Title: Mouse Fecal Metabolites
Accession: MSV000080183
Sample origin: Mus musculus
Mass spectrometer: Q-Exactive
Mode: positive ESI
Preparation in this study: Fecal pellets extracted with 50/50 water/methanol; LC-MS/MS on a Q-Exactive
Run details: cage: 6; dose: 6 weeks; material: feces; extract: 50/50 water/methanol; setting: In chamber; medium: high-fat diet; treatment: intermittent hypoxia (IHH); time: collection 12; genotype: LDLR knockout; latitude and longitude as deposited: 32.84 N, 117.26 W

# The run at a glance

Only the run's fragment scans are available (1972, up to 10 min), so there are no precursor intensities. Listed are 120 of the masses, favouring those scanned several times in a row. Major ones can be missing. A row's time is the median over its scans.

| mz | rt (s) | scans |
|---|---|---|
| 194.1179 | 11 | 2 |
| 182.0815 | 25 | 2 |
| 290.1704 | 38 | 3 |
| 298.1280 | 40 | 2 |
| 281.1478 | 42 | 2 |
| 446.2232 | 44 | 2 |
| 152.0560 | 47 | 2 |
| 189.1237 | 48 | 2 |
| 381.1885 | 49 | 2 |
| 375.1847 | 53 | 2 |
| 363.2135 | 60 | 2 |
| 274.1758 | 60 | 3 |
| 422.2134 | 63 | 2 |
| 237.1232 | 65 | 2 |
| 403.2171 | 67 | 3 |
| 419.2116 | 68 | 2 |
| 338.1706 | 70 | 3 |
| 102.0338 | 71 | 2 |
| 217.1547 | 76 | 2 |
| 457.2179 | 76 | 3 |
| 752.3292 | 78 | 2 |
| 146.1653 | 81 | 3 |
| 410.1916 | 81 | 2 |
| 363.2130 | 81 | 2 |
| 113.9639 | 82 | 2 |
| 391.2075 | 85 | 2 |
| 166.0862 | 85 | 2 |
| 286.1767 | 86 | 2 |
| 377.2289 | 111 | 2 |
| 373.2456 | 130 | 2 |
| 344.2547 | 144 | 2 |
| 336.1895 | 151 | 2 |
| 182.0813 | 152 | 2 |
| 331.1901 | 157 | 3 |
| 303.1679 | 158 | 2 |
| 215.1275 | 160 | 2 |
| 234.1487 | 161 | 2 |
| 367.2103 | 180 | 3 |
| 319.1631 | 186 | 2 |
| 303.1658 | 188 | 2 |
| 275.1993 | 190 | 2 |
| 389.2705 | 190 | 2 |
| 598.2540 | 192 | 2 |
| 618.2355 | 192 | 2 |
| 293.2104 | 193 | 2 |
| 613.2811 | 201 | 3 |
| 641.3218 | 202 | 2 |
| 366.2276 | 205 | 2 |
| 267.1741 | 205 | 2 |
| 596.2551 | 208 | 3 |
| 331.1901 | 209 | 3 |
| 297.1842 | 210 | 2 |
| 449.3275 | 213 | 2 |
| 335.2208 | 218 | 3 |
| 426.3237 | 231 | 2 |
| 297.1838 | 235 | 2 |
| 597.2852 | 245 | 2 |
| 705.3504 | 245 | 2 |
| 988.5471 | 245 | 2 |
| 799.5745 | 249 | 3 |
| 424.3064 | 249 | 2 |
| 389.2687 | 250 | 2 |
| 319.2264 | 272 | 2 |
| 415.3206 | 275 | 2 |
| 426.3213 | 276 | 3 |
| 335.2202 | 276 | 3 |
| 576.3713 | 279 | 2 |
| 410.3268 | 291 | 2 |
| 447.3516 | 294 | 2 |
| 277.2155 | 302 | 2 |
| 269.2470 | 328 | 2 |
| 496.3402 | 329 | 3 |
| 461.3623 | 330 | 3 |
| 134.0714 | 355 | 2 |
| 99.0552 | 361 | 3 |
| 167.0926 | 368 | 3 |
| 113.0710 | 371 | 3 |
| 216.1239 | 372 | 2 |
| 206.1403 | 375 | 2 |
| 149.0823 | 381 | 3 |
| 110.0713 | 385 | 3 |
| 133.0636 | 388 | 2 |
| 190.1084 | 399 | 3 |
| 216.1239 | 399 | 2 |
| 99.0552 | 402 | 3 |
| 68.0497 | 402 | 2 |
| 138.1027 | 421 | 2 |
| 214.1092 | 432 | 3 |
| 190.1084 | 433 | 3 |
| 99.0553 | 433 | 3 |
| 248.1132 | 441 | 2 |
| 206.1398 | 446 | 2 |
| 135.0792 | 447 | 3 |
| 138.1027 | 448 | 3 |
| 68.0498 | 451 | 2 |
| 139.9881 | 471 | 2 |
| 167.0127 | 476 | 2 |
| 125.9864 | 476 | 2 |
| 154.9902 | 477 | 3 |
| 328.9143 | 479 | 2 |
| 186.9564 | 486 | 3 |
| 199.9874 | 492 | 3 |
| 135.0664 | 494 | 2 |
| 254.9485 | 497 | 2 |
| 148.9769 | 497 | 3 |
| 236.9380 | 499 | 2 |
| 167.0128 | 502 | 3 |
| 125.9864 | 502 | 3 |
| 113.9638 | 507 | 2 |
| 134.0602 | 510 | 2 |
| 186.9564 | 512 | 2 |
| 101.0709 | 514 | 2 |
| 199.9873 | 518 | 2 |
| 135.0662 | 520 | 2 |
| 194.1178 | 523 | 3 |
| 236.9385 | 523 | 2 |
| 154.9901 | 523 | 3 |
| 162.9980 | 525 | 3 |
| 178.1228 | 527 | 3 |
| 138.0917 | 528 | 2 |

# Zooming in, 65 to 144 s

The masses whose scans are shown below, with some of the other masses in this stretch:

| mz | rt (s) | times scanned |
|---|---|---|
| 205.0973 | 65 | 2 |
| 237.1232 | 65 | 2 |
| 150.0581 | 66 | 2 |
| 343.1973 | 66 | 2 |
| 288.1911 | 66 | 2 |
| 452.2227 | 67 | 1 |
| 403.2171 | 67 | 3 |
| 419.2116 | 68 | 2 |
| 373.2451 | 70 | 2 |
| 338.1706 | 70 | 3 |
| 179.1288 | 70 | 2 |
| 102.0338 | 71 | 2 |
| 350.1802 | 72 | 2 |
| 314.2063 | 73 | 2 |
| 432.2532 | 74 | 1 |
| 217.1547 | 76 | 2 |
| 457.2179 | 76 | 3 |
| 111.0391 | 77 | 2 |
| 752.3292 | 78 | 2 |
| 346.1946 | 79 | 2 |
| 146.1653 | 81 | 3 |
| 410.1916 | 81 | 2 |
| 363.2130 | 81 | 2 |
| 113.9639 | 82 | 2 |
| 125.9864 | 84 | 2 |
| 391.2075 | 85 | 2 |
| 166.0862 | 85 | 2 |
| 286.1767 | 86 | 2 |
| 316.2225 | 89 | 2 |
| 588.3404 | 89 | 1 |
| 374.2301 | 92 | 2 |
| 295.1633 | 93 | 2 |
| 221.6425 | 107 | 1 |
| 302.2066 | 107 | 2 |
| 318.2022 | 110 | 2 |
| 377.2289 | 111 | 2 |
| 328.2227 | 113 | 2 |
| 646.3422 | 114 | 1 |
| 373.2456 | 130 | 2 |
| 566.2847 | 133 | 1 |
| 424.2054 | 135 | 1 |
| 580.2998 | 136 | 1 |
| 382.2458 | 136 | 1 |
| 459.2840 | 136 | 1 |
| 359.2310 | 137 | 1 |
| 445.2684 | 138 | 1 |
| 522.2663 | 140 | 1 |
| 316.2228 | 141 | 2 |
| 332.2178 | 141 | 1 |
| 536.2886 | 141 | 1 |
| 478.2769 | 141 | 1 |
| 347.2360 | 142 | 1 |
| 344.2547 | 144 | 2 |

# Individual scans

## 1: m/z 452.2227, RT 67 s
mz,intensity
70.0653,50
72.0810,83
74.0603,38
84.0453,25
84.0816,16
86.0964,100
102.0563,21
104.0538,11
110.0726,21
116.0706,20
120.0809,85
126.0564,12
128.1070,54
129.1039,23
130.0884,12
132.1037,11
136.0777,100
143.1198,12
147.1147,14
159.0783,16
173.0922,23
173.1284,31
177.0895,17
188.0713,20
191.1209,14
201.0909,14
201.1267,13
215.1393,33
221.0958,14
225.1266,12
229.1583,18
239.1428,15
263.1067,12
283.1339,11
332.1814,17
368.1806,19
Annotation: By mass alone: 120.0809 C8H10N+, 116.0706 C5H10NO2+, 86.0964 C5H12N+, 84.0816 C5H10N+, 84.0453 C4H6NO+, 74.0603 C3H8NO+, 72.0810 C4H10N+, 70.0653 C4H8N+. Often a marker: 120.0809 (phenylalanine immonium), 86.0964 (leucine or isoleucine immonium), 84.0816 (lysine or pipecolate immonium); isomers are possible. No formula scored well. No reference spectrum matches.

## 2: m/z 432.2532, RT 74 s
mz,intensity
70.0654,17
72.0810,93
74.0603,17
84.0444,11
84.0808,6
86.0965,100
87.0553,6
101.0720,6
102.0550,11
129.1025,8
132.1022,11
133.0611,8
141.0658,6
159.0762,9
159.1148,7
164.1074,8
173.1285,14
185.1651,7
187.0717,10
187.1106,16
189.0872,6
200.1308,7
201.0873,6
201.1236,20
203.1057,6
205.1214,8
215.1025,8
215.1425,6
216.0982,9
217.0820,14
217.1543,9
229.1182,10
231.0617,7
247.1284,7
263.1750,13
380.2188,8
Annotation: By mass alone: 159.0762 C6H11N2O3+, 102.0550 C4H8NO2+, 101.0720 C4H9N2O+, 87.0553 C3H7N2O+, 86.0965 C5H12N+, 84.0808 C5H10N+, 84.0444 C4H6NO+, 74.0603 C3H8NO+, 72.0810 C4H10N+, 70.0654 C4H8N+. Often a marker: 86.0965 (leucine or isoleucine immonium), 70.0654 (proline immonium); isomers are possible. No formula scored well. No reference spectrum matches.

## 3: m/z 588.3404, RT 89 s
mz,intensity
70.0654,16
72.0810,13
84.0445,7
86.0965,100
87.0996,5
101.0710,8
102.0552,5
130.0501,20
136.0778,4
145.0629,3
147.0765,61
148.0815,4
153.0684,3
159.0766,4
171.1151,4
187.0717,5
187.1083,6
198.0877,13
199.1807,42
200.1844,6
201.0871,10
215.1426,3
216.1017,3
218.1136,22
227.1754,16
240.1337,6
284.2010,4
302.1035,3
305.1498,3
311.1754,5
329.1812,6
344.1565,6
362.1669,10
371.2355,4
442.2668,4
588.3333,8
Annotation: By mass alone: 130.0501 C5H8NO3+, 101.0710 C4H9N2O+, 86.0965 C5H12N+, 84.0445 C4H6NO+, 72.0810 C4H10N+, 70.0654 C4H8N+. Often a marker: 86.0965 (leucine or isoleucine immonium), 70.0654 (proline immonium); isomers are possible. No formula scored well. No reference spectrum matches.

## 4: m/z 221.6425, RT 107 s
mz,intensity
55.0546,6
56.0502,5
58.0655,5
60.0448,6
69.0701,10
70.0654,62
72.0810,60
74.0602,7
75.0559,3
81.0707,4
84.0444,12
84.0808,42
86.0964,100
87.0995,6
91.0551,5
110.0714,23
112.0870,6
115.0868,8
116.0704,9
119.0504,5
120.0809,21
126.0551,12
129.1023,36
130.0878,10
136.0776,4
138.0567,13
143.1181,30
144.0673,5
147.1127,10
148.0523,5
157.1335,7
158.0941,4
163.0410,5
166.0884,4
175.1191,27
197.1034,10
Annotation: No formula scored well. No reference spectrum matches.

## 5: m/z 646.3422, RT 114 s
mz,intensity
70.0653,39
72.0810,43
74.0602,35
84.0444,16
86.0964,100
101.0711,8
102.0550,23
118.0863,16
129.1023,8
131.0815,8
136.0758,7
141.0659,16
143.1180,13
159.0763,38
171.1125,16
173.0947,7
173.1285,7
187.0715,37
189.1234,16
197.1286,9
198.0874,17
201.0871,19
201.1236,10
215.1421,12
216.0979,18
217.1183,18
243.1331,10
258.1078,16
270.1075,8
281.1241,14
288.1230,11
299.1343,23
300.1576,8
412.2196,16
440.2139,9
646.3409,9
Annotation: By mass alone: 159.0763 C6H11N2O3+, 118.0863 C5H12NO2+, 102.0550 C4H8NO2+, 101.0711 C4H9N2O+, 86.0964 C5H12N+, 84.0444 C4H6NO+, 74.0602 C3H8NO+, 72.0810 C4H10N+, 70.0653 C4H8N+. Often a marker: 86.0964 (leucine or isoleucine immonium), 84.0444 (glutamate or glutamine fragment), 70.0653 (proline immonium); isomers are possible. No formula scored well. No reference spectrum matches.

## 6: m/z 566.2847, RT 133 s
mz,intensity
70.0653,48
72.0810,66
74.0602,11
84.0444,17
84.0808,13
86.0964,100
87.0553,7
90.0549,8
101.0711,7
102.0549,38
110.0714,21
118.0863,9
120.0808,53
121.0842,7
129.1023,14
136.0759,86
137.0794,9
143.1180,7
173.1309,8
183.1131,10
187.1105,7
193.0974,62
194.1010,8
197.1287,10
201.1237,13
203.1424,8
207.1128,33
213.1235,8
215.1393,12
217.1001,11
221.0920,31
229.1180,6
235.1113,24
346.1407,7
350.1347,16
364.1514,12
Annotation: By mass alone: 120.0808 C8H10N+, 118.0863 C5H12NO2+, 102.0549 C4H8NO2+, 101.0711 C4H9N2O+, 90.0549 C3H8NO2+, 87.0553 C3H7N2O+, 86.0964 C5H12N+, 84.0808 C5H10N+, 84.0444 C4H6NO+, 74.0602 C3H8NO+, 72.0810 C4H10N+, 70.0653 C4H8N+. Often a marker: 120.0808 (phenylalanine immonium), 86.0964 (leucine or isoleucine immonium), 84.0444 (glutamate or glutamine fragment); isomers are possible. No formula scored well. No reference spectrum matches.

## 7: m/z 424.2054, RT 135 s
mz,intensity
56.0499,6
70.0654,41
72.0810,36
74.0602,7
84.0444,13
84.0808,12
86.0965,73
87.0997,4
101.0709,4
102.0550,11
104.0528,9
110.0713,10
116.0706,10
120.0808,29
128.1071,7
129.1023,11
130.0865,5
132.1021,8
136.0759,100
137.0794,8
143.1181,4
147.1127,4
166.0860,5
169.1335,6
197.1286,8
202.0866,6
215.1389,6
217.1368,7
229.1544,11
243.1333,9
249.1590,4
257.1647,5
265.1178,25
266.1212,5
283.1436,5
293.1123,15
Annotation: [M+H]+ of C20H29N3O7; a weak lead is Tyr-Ile-Glu, CCC(C)C(NC(=O)C(N)Cc1ccc(O)cc1)C(=O)NC(CCC(=O)O)C(=O)O or something close to it.
Fragment ions:
- 293.1123 C14H17N2O5+ (C6H13NO2 lost)
- 283.1436 C17H19N2O2+
- 265.1178 C13H17N2O4+ (C7H13NO3 lost)
- 257.1647 C16H21N2O+ (C4H9NO6 lost)
- 249.1590 C14H21N2O2+ (C6H9NO5 lost)
- 243.1333 C11H19N2O4+ (C9H11NO3 lost)
- 229.1544 C11H21N2O3+ (C9H9NO4 lost)
- 215.1389 C10H19N2O3+
- 202.0866 C12H12NO2+
- 197.1286 C10H17N2O2+
- 169.1335 C9H17N2O+
- 166.0860 C9H12NO2+
- 147.1127 C6H15N2O2+
- 143.1181 C7H15N2O+
- 136.0759 C8H10NO+
- 132.1021 C6H14NO2+
- 130.0865 C6H12NO2+
- 129.1023 C6H13N2O+
- 128.1071 C7H14NO+
- 120.0808 C8H10N+
- 116.0706 C5H10NO2+
- 110.0713 C5H8N3+
- 102.0550 C4H8NO2+
- 86.0965 C5H12N+
- 84.0808 C5H10N+
- 84.0444 C4H6NO+
- 74.0602 C3H8NO+
- 72.0810 C4H10N+
- 70.0654 C4H8N+
- 56.0499 C3H6N+

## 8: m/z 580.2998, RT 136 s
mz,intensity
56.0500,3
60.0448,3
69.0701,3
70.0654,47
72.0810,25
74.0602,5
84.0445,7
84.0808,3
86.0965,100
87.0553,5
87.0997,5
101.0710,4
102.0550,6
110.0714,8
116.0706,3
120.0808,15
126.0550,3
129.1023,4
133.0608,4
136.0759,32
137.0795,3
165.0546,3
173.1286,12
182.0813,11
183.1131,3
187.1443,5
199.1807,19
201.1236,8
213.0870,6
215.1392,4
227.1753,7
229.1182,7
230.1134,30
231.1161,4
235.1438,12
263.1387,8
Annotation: By mass alone: 120.0808 C8H10N+, 102.0550 C4H8NO2+, 86.0965 C5H12N+, 84.0445 C4H6NO+, 72.0810 C4H10N+, 70.0654 C4H8N+. Often a marker: 86.0965 (leucine or isoleucine immonium), 70.0654 (proline immonium); isomers are possible. No formula scored well. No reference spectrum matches.

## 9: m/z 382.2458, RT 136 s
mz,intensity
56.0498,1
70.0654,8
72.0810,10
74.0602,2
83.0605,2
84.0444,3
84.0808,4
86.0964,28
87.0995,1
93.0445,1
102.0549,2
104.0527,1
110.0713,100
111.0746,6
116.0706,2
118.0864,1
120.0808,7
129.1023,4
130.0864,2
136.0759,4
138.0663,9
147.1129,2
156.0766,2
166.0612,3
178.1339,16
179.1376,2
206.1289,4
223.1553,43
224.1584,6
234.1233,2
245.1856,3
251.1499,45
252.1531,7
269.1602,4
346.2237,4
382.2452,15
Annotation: [M+H]+ of C18H31N5O4; a weak lead is CCC(C)C(NC(=O)C(Cc1cnc[nH]1)NC(=O)C(N)CC(C)C)C(=O)O or something close to it. Class: Polypeptides.
Fragment ions:
- 382.2452 C18H32N5O4+ (precursor)
- 269.1602 C12H21N4O3+ (C6H11NO lost)
- 251.1499 C12H19N4O2+ (C6H13NO2 lost)
- 223.1553 C11H19N4O+ (C7H13NO3 lost)
- 178.1339 C10H16N3+
- 138.0663 C6H8N3O+
- 136.0759 C8H10NO+
- 120.0808 C8H10N+
- 110.0713 C5H8N3+
- 86.0964 C5H12N+
- 72.0810 C4H10N+
- 70.0654 C4H8N+

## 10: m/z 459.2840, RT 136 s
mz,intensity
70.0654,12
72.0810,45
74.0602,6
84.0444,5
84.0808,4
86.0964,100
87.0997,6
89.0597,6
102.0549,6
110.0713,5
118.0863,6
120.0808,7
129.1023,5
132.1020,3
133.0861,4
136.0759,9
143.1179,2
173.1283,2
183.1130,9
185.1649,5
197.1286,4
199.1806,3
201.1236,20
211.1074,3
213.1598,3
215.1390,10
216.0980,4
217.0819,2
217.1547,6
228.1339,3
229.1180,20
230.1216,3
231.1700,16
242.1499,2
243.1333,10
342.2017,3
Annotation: Ion formula probably C21H39N4O7+.
Fragment ions:
- 243.1333 C11H19N2O4+
- 231.1700 C11H23N2O3+
- 229.1180 C10H17N2O4+
- 217.1547 C10H21N2O3+
- 215.1390 C10H19N2O3+
- 201.1236 C9H17N2O3+
- 185.1649 C10H21N2O+
- 183.1130 C9H15N2O2+
- 136.0759 C8H10NO+
- 129.1023 C6H13N2O+
- 120.0808 C8H10N+
- 118.0863 C5H12NO2+
- 110.0713 C5H8N3+
- 102.0549 C4H8NO2+
- 89.0597 C4H9O2+
- 86.0964 C5H12N+
- 84.0444 C4H6NO+
- 74.0602 C3H8NO+
- 72.0810 C4H10N+
- 70.0654 C4H8N+

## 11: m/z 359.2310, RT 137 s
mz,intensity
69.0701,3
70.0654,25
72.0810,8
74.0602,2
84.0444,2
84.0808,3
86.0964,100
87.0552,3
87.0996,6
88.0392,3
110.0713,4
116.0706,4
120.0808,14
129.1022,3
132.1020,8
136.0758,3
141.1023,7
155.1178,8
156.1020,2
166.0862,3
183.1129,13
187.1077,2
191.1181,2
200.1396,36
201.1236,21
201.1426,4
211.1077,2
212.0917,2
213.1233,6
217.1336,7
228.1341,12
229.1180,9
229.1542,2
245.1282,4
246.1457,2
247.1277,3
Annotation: [M+H]+ of C16H30N4O5; a weak lead is Asn-Leu-Ile, CCC(C)C(NC(=O)C(CC(C)C)NC(=O)C(N)CC(N)=O)C(=O)O or something close to it.
Fragment ions:
- 245.1282 C14H17N2O2+
- 229.1180 C10H17N2O4+ (C6H14N2O lost)
- 228.1341 C10H18N3O3+ (C6H13NO2 lost)
- 217.1336 C13H17N2O+
- 213.1233 C10H17N2O3+ (C6H14N2O2 lost)
- 201.1236 C9H17N2O3+ (C7H14N2O2 lost)
- 200.1396 C9H18N3O2+ (C7H13NO3 lost)
- 183.1129 C9H15N2O2+ (C7H16N2O3 lost)
- 155.1178 C8H15N2O+
- 141.1023 C7H13N2O+
- 132.1020 C6H14NO2+
- 120.0808 C8H10N+
- 116.0706 C5H10NO2+
- 86.0964 C5H12N+
- 72.0810 C4H10N+
- 70.0654 C4H8N+

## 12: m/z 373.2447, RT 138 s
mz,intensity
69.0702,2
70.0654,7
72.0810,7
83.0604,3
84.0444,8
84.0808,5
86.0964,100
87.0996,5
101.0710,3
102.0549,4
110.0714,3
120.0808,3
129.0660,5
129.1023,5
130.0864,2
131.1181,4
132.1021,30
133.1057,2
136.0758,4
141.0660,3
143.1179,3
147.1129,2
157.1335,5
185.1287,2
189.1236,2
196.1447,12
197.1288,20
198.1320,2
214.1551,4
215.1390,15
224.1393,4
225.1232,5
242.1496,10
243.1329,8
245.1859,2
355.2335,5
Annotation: [M+H]+ of C17H32N4O5; a weak lead is Gln-Leu-Ile, CCC(C)C(NC(=O)C(CC(C)C)NC(=O)C(N)CCC(N)=O)C(=O)O or something close to it. Class: Carboxylic acids and derivatives.
Fragment ions:
- 355.2335 C17H31N4O4+ (H2O lost)
- 243.1329 C11H19N2O4+ (C6H14N2O lost)
- 242.1496 C11H20N3O3+ (C6H13NO2 lost)
- 225.1232 C11H17N2O3+ (C6H16N2O2 lost)
- 224.1393 C11H18N3O2+ (C6H15NO3 lost)
- 215.1390 C10H19N2O3+ (C7H14N2O2 lost)
- 214.1551 C10H20N3O2+ (C7H13NO3 lost)
- 197.1288 C10H17N2O2+ (C7H16N2O3 lost)
- 196.1447 C10H18N3O+ (C7H15NO4 lost)
- 157.1335 C8H17N2O+
- 132.1021 C6H14NO2+
- 129.1023 C6H13N2O+
- 129.0660 C5H9N2O2+
- 102.0549 C4H8NO2+
- 86.0964 C5H12N+
- 84.0808 C5H10N+
- 84.0444 C4H6NO+
- 72.0810 C4H10N+
- 70.0654 C4H8N+

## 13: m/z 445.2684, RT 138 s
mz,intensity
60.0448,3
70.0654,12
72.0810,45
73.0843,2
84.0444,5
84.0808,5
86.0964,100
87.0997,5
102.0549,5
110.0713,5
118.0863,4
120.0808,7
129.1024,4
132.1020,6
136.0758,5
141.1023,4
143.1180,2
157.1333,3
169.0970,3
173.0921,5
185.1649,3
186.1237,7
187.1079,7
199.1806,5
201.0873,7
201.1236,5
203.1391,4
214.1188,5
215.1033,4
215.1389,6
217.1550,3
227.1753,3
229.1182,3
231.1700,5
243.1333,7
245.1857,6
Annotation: Ion formula probably C20H37N4O7+. This scan alone may not settle the call.
Fragment ions:
- 245.1857 C12H25N2O3+
- 243.1333 C11H19N2O4+
- 231.1700 C11H23N2O3+
- 215.1389 C10H19N2O3+
- 214.1188 C9H16N3O3+
- 201.1236 C9H17N2O3+
- 201.0873 C8H13N2O4+
- 199.1806 C11H23N2O+
- 187.1079 C8H15N2O3+
- 186.1237 C8H16N3O2+
- 173.0921 C7H13N2O3+
- 136.0758 C8H10NO+
- 132.1020 C6H14NO2+
- 129.1024 C6H13N2O+
- 120.0808 C8H10N+
- 118.0863 C5H12NO2+
- 110.0713 C5H8N3+
- 102.0549 C4H8NO2+
- 86.0964 C5H12N+
- 84.0808 C5H10N+
- 84.0444 C4H6NO+
- 72.0810 C4H10N+
- 70.0654 C4H8N+

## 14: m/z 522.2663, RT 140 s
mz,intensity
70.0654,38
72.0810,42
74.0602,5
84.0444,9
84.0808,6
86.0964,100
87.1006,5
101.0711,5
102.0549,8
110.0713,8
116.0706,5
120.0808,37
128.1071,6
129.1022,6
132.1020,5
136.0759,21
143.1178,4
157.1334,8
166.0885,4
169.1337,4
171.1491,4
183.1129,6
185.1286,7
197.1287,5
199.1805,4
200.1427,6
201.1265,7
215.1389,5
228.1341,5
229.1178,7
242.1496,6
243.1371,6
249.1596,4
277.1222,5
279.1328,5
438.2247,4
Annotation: By mass alone: 120.0808 C8H10N+, 102.0549 C4H8NO2+, 101.0711 C4H9N2O+, 86.0964 C5H12N+, 84.0808 C5H10N+, 84.0444 C4H6NO+, 72.0810 C4H10N+, 70.0654 C4H8N+. Often a marker: 120.0808 (phenylalanine immonium), 86.0964 (leucine or isoleucine immonium), 70.0654 (proline immonium); isomers are possible. No formula scored well. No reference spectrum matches.

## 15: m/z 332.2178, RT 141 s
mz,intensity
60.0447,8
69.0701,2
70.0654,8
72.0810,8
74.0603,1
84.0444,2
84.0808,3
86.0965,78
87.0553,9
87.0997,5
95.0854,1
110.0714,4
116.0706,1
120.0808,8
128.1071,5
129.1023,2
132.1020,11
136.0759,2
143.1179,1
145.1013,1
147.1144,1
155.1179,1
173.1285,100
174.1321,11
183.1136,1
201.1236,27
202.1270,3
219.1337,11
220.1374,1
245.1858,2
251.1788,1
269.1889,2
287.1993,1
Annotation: Ion C15H30N3O5+, likely [M+H]+ of C15H29N3O5; structure open.
Structure candidates for C15H29N3O5 [M+H]+, most likely first:
- Ile-Ser-Ile, CCC(C)C(N)C(=O)NC(CO)C(=O)NC(C(=O)O)C(C)CC, p=11%
- Leu-Ser-Leu, CC(C)CC(N)C(=O)NC(CO)C(=O)NC(CC(C)C)C(=O)O, p=6%
- Ile-Ser-Leu, CCC(C)C(N)C(=O)NC(CO)C(=O)NC(CC(C)C)C(=O)O, p=4%
- Leu-Ser-Ile, CCC(C)C(NC(=O)C(CO)NC(=O)C(N)CC(C)C)C(=O)O, p=4%
- other, p=75%
Fragment ions:
- 219.1337 C9H19N2O4+ (C6H11NO lost)
- 201.1236 C9H17N2O3+ (C6H13NO2 lost)
- 173.1285 C8H17N2O2+ (C7H13NO3 lost)
- 132.1020 C6H14NO2+
- 128.1071 C7H14NO+
- 120.0808 C8H10N+
- 87.0553 C3H7N2O+
- 86.0965 C5H12N+
- 72.0810 C4H10N+
- 70.0654 C4H8N+
- 60.0447 C2H6NO+

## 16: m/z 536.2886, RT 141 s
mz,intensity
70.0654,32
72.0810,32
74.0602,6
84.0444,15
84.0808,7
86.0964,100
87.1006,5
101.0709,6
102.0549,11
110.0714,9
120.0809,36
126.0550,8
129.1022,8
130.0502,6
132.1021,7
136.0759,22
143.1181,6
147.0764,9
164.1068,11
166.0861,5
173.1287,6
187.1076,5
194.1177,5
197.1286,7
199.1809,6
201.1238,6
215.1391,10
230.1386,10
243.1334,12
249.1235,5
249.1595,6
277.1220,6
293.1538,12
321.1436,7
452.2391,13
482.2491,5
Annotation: By mass alone: 130.0502 C5H8NO3+, 120.0809 C8H10N+, 102.0549 C4H8NO2+, 101.0709 C4H9N2O+, 86.0964 C5H12N+, 84.0808 C5H10N+, 84.0444 C4H6NO+, 74.0602 C3H8NO+, 72.0810 C4H10N+, 70.0654 C4H8N+. Often a marker: 120.0809 (phenylalanine immonium), 86.0964 (leucine or isoleucine immonium), 84.0444 (glutamate or glutamine fragment); isomers are possible. No formula scored well. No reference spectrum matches.

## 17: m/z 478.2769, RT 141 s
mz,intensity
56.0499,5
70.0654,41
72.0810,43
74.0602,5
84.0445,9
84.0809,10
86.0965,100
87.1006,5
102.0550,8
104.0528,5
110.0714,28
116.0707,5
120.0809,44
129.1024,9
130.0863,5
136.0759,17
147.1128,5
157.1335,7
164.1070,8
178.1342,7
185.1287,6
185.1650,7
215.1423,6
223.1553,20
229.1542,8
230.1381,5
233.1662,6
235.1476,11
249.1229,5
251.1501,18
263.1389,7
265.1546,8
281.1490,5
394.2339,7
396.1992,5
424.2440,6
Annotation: Ion formula probably C21H40N3O9+. This scan alone may not settle the call.
Fragment ions:
- 424.2440 C21H34N3O6+ (3 H2O lost)
- 394.2339 C20H32N3O5+
- 251.1501 C11H23O6+
- 249.1229 C13H17N2O3+
- 235.1476 C18H19+
- 233.1662 C14H21N2O+
- 230.1381 C11H20NO4+
- 229.1542 C11H21N2O3+
- 223.1553 C10H23O5+
- 215.1423 C15H19O+
- 185.1650 C10H21N2O+
- 185.1287 C9H17N2O2+
- 178.1342 C10H16N3+
- 164.1070 C10H14NO+
- 157.1335 C8H17N2O+
- 147.1128 C6H15N2O2+
- 136.0759 C8H10NO+
- 130.0863 C6H12NO2+
- 129.1024 C6H13N2O+
- 120.0809 C8H10N+
- 116.0707 C5H10NO2+
- 110.0714 C5H8N3+
- 102.0550 C4H8NO2+
- 86.0965 C5H12N+
- 84.0809 C5H10N+
- 84.0445 C4H6NO+
- 74.0602 C3H8NO+
- 72.0810 C4H10N+
- 70.0654 C4H8N+
- 56.0499 C3H6N+

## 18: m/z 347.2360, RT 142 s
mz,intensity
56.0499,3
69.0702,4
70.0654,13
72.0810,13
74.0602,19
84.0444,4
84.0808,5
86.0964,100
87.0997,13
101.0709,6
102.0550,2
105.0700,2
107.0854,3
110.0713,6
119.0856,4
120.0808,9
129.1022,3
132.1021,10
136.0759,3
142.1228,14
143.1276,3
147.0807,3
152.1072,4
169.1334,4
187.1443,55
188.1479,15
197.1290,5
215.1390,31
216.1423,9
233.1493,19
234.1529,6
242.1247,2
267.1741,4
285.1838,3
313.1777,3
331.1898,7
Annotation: By mass alone: 120.0808 C8H10N+, 101.0709 C4H9N2O+, 86.0964 C5H12N+, 74.0602 C3H8NO+, 72.0810 C4H10N+, 70.0654 C4H8N+. Often a marker: 86.0964 (leucine or isoleucine immonium); isomers are possible. Candidate ion formulas, none certain: C17H35N2O3S+ 0.13. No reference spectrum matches. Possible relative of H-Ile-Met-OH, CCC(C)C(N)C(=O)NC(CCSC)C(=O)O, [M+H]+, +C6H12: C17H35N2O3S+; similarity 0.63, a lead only.

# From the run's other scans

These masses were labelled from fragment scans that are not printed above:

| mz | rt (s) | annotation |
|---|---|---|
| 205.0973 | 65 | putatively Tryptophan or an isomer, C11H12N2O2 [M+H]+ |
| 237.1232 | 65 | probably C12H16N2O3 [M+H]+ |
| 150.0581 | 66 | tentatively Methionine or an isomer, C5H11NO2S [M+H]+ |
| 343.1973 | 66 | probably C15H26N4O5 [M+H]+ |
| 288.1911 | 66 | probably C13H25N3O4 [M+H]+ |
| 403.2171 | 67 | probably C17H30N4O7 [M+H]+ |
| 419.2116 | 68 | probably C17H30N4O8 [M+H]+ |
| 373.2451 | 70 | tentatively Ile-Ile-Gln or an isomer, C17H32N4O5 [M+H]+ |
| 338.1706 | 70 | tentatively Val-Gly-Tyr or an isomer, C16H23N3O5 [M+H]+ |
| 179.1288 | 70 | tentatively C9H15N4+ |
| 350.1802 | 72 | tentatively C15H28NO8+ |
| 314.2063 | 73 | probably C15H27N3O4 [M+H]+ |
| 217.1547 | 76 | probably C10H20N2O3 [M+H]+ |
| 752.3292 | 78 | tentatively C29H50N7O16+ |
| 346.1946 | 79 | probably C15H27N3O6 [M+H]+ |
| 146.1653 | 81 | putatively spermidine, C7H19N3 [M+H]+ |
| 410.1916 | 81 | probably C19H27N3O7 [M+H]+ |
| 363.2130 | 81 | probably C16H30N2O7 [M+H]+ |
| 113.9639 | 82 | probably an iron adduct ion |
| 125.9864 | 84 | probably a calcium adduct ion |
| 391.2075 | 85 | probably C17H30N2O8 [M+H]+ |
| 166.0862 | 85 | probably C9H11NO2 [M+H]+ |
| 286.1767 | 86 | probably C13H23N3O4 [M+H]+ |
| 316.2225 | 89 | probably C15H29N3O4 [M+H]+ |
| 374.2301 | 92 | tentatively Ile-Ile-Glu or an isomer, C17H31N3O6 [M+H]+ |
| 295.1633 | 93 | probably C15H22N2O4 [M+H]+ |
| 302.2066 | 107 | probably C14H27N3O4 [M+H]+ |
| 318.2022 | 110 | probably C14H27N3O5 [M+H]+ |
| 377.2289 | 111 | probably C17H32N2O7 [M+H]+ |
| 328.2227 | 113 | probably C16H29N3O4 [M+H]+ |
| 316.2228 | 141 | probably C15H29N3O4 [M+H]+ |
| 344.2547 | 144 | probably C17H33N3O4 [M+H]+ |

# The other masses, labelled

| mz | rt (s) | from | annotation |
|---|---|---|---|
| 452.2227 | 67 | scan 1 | no label |
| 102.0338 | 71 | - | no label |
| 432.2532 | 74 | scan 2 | no label |
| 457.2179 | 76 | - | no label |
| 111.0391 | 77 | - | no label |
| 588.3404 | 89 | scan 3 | no label |
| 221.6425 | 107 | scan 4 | no label |
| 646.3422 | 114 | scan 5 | no label |
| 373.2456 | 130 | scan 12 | tentatively Gln-Leu-Ile or an isomer, C17H32N4O5 [M+H]+ |
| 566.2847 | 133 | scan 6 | no label |
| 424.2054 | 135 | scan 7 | tentatively Tyr-Ile-Glu or an isomer, C20H29N3O7 [M+H]+ |
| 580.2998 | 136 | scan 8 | no label |
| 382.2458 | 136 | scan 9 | tentatively CCC(C)C(NC(=O)C(Cc1cnc[nH]1)NC(=O)C(N)CC(C)C)C(=O)O or an isomer, C18H31N5O4 [M+H]+ |
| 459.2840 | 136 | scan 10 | tentatively C21H39N4O7+ |
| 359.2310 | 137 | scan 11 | tentatively Asn-Leu-Ile or an isomer, C16H30N4O5 [M+H]+ |
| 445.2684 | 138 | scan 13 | tentatively C20H37N4O7+ |
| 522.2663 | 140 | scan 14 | no label |
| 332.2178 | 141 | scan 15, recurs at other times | probably C15H29N3O5 [M+H]+ (perhaps background, or a peak's tail) |
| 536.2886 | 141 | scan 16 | no label |
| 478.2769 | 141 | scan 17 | tentatively C21H40N3O9+ |
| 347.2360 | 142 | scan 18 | no label |